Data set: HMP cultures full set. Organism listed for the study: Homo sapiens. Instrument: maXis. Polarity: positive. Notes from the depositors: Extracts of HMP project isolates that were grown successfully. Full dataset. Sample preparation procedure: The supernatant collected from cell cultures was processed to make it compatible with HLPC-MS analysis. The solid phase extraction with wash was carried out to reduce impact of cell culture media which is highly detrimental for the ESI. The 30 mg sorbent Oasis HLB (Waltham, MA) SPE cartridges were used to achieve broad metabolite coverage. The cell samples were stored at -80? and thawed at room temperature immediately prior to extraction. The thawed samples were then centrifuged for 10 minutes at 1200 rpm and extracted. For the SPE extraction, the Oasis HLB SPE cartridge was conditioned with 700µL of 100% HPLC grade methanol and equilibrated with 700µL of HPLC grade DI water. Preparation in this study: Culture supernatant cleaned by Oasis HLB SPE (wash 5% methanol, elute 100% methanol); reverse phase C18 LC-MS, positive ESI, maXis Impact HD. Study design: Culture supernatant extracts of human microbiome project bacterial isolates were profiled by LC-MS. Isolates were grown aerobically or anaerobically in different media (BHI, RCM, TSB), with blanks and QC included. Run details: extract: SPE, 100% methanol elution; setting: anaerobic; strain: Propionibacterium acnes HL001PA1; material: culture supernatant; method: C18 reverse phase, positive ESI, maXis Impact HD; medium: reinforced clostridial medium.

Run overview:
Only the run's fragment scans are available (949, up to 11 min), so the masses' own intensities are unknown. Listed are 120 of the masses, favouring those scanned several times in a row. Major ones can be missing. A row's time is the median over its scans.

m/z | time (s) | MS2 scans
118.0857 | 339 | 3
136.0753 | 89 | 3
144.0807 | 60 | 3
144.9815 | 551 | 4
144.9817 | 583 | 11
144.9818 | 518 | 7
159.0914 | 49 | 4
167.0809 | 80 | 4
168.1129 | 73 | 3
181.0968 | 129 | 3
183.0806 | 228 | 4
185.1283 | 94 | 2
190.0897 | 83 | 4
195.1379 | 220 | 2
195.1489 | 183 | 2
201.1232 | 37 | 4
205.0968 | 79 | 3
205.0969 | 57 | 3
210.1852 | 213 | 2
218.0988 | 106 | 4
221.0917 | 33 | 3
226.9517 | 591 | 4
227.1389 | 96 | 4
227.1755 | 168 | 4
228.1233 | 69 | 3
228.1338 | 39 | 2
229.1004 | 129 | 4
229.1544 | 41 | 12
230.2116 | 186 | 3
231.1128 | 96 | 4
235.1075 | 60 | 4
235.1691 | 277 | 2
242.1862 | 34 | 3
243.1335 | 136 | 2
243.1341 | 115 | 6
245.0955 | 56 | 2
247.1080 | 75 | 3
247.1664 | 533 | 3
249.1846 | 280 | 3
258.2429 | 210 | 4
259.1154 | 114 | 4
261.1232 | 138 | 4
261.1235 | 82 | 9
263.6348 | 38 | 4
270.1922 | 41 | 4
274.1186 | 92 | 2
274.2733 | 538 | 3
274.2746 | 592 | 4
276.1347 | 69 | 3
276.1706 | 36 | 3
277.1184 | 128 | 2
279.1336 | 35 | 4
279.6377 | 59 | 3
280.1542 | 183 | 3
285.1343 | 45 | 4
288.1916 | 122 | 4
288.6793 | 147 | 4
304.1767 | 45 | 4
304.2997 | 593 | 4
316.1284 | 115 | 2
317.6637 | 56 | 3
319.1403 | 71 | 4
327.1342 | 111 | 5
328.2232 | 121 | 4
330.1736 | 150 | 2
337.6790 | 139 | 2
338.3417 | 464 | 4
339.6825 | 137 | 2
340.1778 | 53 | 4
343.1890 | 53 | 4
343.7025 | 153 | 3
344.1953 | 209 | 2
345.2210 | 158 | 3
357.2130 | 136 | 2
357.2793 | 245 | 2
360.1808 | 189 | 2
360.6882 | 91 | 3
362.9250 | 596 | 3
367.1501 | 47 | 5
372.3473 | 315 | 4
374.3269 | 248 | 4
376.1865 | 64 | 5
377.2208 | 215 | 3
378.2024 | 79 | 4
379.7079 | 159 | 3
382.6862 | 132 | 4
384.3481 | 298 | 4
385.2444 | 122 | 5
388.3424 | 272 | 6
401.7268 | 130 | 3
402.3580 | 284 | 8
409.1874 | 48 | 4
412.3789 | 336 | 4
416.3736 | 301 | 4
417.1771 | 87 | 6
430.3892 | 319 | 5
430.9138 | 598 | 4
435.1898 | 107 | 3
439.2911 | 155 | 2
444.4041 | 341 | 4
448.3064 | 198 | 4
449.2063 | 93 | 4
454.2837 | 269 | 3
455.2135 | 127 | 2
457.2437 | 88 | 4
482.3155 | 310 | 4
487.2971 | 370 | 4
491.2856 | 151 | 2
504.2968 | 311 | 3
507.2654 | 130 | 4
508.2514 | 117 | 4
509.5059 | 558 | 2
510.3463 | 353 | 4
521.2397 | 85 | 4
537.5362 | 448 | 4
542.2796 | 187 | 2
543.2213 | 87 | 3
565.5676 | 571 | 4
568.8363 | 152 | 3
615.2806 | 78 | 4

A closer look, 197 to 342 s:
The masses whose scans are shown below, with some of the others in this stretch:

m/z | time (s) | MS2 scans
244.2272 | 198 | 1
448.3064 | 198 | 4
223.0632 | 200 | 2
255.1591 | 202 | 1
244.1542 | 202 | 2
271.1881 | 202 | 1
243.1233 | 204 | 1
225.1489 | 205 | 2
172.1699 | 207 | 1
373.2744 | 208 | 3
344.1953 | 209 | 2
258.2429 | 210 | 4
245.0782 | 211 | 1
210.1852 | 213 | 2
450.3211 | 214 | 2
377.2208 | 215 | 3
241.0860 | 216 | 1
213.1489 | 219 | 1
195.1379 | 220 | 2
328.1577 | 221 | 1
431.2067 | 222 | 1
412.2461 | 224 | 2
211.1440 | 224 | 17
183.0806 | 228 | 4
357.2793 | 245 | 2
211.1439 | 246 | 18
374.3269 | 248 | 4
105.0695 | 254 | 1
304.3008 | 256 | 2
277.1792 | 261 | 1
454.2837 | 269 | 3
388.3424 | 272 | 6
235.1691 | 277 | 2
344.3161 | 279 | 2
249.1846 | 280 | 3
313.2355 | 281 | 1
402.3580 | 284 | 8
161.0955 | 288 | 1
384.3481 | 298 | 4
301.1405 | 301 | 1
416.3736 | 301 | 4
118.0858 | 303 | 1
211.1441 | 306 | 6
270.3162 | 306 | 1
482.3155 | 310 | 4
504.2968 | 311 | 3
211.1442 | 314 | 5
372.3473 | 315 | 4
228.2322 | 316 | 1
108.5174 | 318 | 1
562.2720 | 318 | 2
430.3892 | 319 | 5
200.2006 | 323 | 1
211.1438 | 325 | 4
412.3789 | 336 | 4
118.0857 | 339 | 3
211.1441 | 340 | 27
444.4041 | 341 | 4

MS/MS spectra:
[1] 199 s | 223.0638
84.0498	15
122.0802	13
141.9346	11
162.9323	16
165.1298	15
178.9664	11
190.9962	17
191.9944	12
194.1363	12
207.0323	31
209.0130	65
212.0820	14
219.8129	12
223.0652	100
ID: Reads as siloxane background ion. This scan alone may not settle the call.

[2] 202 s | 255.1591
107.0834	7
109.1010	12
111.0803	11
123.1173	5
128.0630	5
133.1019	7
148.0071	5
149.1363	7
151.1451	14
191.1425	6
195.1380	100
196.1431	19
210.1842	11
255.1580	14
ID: Ion C14H23O4+, likely [M+H]+ of C14H22O4; structure open.
Assigned peaks: 109.1010 C8H13+; 111.0803 C7H11O+; 123.1173 C9H15+; 133.1019 C10H13+; 191.1425 C13H19O+; 195.1380 C12H19O2+; 255.1580 C14H23O4+ (precursor)

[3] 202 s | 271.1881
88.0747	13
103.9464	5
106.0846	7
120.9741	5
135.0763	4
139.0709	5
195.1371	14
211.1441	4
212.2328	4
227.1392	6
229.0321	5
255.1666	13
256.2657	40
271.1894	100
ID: Unassigned.

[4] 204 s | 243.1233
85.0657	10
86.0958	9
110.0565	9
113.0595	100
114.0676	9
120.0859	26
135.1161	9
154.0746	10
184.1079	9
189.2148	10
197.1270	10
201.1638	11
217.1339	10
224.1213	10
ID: Candidate ion formulas, none certain: C12H19O5+ 0.23. By mass alone: 135.1161 C10H15+, 86.0958 C5H12N+, 85.0657 C5H9O+.

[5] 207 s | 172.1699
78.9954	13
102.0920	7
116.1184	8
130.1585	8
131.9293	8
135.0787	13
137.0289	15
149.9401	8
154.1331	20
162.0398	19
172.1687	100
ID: Ion C10H22NO+, likely [M+H]+ of C10H21NO; structure open.

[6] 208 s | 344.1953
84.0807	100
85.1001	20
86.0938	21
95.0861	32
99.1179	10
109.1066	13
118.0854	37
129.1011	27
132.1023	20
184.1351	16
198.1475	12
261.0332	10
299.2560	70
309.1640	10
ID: By mass alone: 132.1023 C6H14NO2+, 118.0854 C5H12NO2+, 95.0861 C7H11+, 85.1001 C6H13+, 84.0807 C5H10N+.

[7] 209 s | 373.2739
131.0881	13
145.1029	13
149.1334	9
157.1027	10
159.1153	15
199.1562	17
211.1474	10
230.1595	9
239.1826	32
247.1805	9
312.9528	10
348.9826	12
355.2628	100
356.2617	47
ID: Composition C24H37O3+; not identified further. Much of the strong signal is not assigned to this ion.

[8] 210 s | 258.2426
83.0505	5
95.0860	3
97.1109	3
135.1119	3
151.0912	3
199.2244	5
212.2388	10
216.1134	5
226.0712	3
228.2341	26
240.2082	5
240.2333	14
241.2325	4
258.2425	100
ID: Ion C15H32NO2+, likely [M+H]+ of C15H31NO2; structure open.

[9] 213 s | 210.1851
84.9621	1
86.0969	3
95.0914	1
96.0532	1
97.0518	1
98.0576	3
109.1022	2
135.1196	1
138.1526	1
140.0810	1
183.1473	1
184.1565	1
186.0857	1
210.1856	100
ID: Ion C13H24NO+, likely [M+H]+ of C13H23NO; structure open.

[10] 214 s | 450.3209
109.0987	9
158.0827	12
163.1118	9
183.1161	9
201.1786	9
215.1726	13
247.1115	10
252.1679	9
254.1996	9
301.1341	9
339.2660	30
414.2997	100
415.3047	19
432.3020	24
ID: Likely Glycohyodeoxycholic acid, CC(CCC(=O)NCC(=O)O)C1CCC2C3CC(O)C4CC(O)CCC4(C)C3CCC12C or a close isomer (C26H43NO5, [M+H]+).
Assigned peaks: 163.1118 C11H15O+; 183.1161 C14H15+; 247.1115 C18H15O+; 339.2660 C24H35O+; 414.2997 C26H40NO3+

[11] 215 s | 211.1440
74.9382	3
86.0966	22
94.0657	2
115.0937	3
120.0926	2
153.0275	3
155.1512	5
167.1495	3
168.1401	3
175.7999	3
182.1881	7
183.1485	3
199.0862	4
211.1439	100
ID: Ion C11H19N2O2+, likely [M+H]+ of C11H18N2O2; structure open.

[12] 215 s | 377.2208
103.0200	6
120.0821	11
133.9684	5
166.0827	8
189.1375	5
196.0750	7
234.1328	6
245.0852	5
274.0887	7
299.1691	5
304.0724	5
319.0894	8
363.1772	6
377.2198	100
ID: Best ion formula, uncertain: C22H30N2NaO2+. Another ion of the same compound would help confirm this.

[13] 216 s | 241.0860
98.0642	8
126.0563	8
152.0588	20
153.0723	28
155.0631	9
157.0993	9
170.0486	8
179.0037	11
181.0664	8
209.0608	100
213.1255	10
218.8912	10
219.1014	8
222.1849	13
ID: Ion C15H13O3+, likely [M+H]+ of C15H12O3; structure open.

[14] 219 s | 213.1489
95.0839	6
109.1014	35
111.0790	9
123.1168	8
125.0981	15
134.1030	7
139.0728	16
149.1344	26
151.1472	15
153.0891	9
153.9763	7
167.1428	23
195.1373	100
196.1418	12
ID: Ion C12H21O3+, likely [M+H]+ of C12H20O3; structure open. This scan alone may not settle the call.
Assigned peaks: 109.1014 C8H13+; 111.0790 C7H11O+; 123.1168 C9H15+; 151.1472 C11H19+; 167.1428 C11H19O+; 195.1373 C12H19O2+

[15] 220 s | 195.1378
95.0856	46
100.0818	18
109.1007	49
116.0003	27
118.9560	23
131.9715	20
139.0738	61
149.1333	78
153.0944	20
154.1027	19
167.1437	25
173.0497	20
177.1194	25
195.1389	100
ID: Elutes with scan 14, and the two masses fit one molecule, C12H20O3, as [M+H]+ there and [M+H-H2O]+ here. That would make the ion C12H19O2+.

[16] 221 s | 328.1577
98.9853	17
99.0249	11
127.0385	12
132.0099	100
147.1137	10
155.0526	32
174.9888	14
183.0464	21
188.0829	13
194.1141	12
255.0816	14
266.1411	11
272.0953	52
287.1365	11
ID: Best ion formula, uncertain: C16H26NO4S+.
Assigned peaks: 99.0249 C5H7S+; 127.0385 C6H7O3+; 132.0099 C4H6NO2S+; 155.0526 C8H11OS+; 183.0464 C9H11O2S+; 272.0953 C12H18NO4S+

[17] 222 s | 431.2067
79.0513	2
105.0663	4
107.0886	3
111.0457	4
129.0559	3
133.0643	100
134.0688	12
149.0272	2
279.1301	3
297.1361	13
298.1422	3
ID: Best ion formula, uncertain: C24H31O7+. This scan alone may not settle the call.
Assigned peaks: 133.0643 C9H9O+

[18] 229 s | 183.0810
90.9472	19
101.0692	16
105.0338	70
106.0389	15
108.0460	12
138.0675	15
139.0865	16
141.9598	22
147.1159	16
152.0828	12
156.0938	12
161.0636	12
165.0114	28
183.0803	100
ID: [M+H]+ of C13H10O; a weak lead is Benzophenone, O=C(c1ccccc1)c1ccccc1 or something close to it. Much of the strong signal is not assigned to this ion.

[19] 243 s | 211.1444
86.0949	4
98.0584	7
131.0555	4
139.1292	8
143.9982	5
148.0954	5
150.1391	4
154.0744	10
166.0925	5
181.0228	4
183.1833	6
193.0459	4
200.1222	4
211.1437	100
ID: Ion C11H19N2O2+, likely [M+H]+ of C11H18N2O2; structure open.

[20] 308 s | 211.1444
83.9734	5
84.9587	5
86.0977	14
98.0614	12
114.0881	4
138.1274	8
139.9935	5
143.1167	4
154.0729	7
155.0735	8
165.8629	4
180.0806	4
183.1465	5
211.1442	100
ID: Composition C11H19N2O2+; not identified further.

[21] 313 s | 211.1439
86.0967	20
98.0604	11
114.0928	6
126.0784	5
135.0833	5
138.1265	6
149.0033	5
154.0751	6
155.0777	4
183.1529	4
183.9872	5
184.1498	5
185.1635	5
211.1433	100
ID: [M+H]+ of C11H18N2O2; a weak lead is Cyclo(proline-leucine), CC(C)CC1NC(=O)C2CCCN2C1=O or something close to it.

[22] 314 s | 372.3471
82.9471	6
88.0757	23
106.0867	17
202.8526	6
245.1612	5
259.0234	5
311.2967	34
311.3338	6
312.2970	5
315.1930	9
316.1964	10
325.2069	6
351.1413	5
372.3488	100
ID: Composition C22H46NO3+; not identified further.

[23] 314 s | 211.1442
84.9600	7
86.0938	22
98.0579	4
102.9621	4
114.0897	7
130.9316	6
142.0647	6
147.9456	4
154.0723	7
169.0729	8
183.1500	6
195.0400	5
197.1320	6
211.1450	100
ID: Composition C11H19N2O2+; not identified further.

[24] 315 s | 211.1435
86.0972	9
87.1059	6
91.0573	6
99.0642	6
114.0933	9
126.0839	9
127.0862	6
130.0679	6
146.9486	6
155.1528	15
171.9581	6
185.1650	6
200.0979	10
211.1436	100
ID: Ion C11H19N2O2+, likely [M+H]+ of C11H18N2O2; structure open.

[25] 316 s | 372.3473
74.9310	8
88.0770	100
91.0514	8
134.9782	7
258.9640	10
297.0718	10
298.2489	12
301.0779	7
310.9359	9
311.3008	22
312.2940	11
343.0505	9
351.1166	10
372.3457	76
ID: Composition C22H46NO3+; not identified further.

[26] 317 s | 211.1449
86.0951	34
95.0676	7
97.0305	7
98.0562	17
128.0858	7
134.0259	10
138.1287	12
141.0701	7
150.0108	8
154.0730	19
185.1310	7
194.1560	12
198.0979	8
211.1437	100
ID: Best ion formula, uncertain: C11H19N2O2+.

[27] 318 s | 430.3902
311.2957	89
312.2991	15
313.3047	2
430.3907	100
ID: [M]+ of C25H52NO4; a weak lead is bis(2-hydroxyethyl)-methyl-(2-octadecanoyloxyethyl)azanium, CCCCCCCCCCCCCCCCCC(=O)OCC[N+](C)(CCO)CCO or something close to it.
Assigned peaks: 311.2957 C20H39O2+; 430.3907 C25H52NO4+ (precursor)

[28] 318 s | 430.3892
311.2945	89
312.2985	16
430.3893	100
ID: [M]+ of C25H52NO4; a weak lead is bis(2-hydroxyethyl)-methyl-(2-octadecanoyloxyethyl)azanium, CCCCCCCCCCCCCCCCCC(=O)OCC[N+](C)(CCO)CCO or something close to it.
Assigned peaks: 311.2945 C20H39O2+; 430.3893 C25H52NO4+ (precursor)

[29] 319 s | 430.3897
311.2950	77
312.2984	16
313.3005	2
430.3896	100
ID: [M]+ of C25H52NO4; a weak lead is bis(2-hydroxyethyl)-methyl-(2-octadecanoyloxyethyl)azanium, CCCCCCCCCCCCCCCCCC(=O)OCC[N+](C)(CCO)CCO or something close to it.
Assigned peaks: 311.2950 C20H39O2+; 430.3896 C25H52NO4+ (precursor)

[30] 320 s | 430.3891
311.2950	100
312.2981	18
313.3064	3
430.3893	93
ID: [M]+ of C25H52NO4; a weak lead is bis(2-hydroxyethyl)-methyl-(2-octadecanoyloxyethyl)azanium, CCCCCCCCCCCCCCCCCC(=O)OCC[N+](C)(CCO)CCO or something close to it.
Assigned peaks: 311.2950 C20H39O2+; 430.3893 C25H52NO4+ (precursor)

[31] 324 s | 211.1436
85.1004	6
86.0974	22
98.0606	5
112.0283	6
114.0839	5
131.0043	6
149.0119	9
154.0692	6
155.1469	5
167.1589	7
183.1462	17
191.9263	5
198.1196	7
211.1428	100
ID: Ion C11H19N2O2+, likely [M+H]+ of C11H18N2O2; structure open.

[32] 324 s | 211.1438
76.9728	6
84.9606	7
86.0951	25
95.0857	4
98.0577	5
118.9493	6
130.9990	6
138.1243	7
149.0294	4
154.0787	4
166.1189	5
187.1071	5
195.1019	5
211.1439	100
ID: Ion C11H19N2O2+, likely [M+H]+ of C11H18N2O2; structure open.

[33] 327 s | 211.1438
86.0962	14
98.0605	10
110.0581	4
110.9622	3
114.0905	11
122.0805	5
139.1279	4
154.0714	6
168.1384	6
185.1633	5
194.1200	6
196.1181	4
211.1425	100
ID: Ion C11H19N2O2+, likely [M+H]+ of C11H18N2O2; structure open.
Assigned peaks: 86.0962 C5H12N+; 98.0605 C5H8NO+; 114.0905 C6H12NO+; 168.1384 C10H18NO+; 211.1425 C11H19N2O2+ (precursor)

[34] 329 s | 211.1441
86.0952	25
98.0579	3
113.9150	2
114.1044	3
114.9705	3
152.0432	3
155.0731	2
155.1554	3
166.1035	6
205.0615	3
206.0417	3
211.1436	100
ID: Ion C11H19N2O2+, likely [M+H]+ of C11H18N2O2; structure open.
Assigned peaks: 86.0952 C5H12N+; 211.1436 C11H19N2O2+ (precursor)

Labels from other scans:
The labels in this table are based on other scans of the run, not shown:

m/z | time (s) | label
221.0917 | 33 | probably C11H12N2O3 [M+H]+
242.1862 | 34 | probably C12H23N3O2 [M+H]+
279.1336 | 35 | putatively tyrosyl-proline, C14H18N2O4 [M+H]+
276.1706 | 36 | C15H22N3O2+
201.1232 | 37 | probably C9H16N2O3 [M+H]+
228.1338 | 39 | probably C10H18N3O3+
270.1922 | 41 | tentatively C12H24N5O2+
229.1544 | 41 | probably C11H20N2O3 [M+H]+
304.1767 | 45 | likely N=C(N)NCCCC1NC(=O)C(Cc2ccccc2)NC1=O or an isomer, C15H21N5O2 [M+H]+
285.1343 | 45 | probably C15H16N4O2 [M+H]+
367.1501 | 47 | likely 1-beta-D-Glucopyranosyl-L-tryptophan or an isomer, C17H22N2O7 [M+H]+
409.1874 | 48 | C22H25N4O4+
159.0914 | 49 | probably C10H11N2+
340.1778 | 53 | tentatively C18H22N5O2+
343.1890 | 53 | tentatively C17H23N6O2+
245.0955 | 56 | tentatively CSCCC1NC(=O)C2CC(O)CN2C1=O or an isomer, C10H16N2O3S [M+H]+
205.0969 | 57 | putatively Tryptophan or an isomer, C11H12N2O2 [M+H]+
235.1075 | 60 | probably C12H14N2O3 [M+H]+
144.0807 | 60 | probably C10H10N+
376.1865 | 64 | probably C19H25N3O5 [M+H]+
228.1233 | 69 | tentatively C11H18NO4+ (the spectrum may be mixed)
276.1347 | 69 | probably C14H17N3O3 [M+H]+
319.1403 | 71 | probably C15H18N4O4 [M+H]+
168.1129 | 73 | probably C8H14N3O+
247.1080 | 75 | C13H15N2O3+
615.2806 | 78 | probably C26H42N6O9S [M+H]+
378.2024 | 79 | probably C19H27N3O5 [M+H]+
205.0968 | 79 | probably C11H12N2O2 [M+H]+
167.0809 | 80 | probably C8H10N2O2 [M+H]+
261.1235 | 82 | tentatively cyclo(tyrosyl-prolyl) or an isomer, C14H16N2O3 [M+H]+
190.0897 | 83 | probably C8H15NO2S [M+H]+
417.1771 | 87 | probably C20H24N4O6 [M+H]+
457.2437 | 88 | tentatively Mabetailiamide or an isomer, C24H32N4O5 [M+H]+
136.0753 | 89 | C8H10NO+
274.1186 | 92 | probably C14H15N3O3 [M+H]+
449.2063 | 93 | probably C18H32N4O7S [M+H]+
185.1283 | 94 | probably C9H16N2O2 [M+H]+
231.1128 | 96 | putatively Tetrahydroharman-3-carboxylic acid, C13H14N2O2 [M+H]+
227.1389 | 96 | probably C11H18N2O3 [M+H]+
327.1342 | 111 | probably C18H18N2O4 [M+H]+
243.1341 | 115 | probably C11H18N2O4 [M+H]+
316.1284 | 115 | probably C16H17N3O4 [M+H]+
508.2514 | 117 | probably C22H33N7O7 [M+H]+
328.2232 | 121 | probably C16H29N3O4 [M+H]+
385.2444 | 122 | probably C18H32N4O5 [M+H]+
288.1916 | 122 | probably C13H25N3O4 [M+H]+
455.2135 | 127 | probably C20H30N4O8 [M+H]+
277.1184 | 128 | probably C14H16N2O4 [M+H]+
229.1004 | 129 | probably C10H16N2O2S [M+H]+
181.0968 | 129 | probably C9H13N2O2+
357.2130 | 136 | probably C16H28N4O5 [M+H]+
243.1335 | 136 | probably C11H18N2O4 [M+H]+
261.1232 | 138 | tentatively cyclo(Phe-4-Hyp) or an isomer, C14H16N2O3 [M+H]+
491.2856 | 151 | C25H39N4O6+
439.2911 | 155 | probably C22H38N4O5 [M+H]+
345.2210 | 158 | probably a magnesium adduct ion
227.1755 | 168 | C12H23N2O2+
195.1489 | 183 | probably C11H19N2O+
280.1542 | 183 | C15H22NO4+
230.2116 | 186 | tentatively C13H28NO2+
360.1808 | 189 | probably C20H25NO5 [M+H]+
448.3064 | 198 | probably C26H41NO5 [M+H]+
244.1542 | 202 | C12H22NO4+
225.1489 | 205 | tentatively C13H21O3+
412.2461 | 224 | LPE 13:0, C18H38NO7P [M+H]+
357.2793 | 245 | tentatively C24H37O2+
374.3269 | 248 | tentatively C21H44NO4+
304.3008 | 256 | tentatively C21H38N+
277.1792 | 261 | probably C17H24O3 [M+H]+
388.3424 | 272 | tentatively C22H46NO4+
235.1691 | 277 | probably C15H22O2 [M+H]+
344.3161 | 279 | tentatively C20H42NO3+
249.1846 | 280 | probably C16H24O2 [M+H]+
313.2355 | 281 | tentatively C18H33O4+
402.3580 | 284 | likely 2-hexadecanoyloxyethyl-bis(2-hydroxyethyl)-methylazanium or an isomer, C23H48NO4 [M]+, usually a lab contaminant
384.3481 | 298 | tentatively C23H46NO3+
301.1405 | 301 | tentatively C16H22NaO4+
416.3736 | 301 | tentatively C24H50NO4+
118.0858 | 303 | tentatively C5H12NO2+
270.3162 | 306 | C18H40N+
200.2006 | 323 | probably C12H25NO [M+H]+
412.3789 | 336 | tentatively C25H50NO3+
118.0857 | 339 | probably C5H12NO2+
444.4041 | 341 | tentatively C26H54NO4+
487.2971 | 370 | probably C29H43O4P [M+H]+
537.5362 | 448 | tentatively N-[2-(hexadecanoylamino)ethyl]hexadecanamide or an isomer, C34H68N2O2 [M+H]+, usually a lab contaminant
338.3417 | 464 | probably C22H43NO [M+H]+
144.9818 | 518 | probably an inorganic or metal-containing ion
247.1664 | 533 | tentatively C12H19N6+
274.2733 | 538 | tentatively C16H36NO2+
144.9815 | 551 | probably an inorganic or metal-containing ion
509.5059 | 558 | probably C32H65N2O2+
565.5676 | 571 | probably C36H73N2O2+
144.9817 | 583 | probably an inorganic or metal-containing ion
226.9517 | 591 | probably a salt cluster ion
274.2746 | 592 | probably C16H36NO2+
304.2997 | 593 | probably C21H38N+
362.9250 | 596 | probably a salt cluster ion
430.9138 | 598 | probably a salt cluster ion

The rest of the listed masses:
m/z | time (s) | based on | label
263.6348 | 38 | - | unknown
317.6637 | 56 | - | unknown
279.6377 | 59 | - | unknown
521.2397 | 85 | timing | probably [2M+H]+ of the molecule that gives 261.1235 (tentatively cyclo(tyrosyl-prolyl) or an isomer)
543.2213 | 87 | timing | probably [2M+Na]+ of the molecule that gives 261.1235 (tentatively cyclo(tyrosyl-prolyl) or an isomer)
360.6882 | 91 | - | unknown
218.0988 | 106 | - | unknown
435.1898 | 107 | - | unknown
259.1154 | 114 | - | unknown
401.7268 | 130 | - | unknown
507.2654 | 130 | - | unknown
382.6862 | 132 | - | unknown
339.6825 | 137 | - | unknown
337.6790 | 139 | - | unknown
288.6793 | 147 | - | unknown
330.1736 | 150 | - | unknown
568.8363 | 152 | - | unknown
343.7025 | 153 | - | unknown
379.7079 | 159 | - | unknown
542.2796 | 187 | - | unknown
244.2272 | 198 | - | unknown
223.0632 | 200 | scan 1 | probably a siloxane background ion
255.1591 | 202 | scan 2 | probably C14H22O4 [M+H]+
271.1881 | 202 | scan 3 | unknown
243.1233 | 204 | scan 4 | unknown
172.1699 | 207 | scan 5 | probably C10H21NO [M+H]+
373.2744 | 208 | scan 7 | probably C24H37O3+ (the spectrum may be mixed)
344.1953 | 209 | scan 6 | unknown
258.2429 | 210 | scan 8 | probably C15H31NO2 [M+H]+
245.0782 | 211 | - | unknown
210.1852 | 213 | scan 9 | probably C13H23NO [M+H]+
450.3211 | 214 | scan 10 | likely Glycohyodeoxycholic acid or an isomer, C26H43NO5 [M+H]+
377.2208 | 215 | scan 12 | tentatively C22H30N2NaO2+
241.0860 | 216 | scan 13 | probably C15H12O3 [M+H]+
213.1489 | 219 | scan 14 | probably C12H20O3 [M+H]+
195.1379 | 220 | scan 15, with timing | probably [M+H-H2O]+ of the molecule that gives 213.1489 (C12H20O3)
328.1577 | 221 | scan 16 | tentatively C16H26NO4S+
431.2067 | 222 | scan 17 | tentatively C24H31O7+
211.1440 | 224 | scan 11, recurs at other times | probably C11H18N2O2 [M+H]+ (perhaps background, or a peak's tail)
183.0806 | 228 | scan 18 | tentatively Benzophenone or an isomer, C13H10O [M+H]+ (the spectrum may be mixed), usually a lab contaminant
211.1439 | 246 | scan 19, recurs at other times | probably C11H18N2O2 [M+H]+ (perhaps background, or a peak's tail)
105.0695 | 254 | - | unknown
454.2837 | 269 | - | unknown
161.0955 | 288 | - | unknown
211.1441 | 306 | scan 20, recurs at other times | probably C11H19N2O2+ (perhaps background, or a peak's tail)
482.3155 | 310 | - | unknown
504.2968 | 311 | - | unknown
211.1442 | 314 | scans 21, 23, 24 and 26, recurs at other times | tentatively Cyclo(proline-leucine) or an isomer, C11H18N2O2 [M+H]+ (perhaps background, or a peak's tail)
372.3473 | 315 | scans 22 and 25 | probably C22H46NO3+
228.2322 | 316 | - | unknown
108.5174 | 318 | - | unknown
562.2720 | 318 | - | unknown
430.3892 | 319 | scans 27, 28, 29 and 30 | tentatively bis(2-hydroxyethyl)-methyl-(2-octadecanoyloxyethyl)azanium or an isomer, C25H52NO4 [M]+, usually a lab contaminant
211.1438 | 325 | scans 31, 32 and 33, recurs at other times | probably C11H18N2O2 [M+H]+ (perhaps background, or a peak's tail)
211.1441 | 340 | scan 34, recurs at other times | probably C11H18N2O2 [M+H]+ (perhaps background, or a peak's tail)
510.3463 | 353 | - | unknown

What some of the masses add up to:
- At 82 s, 3 masses probably come from one molecule, tentatively cyclo(tyrosyl-prolyl) or an isomer (C14H16N2O3): 261.1235 [M+H]+, 521.2397 [2M+H]+ and 543.2213 [2M+Na]+.
- At 219 s, 2 masses probably come from one molecule, C12H20O3: 213.1489 [M+H]+ and 195.1379 [M+H-H2O]+.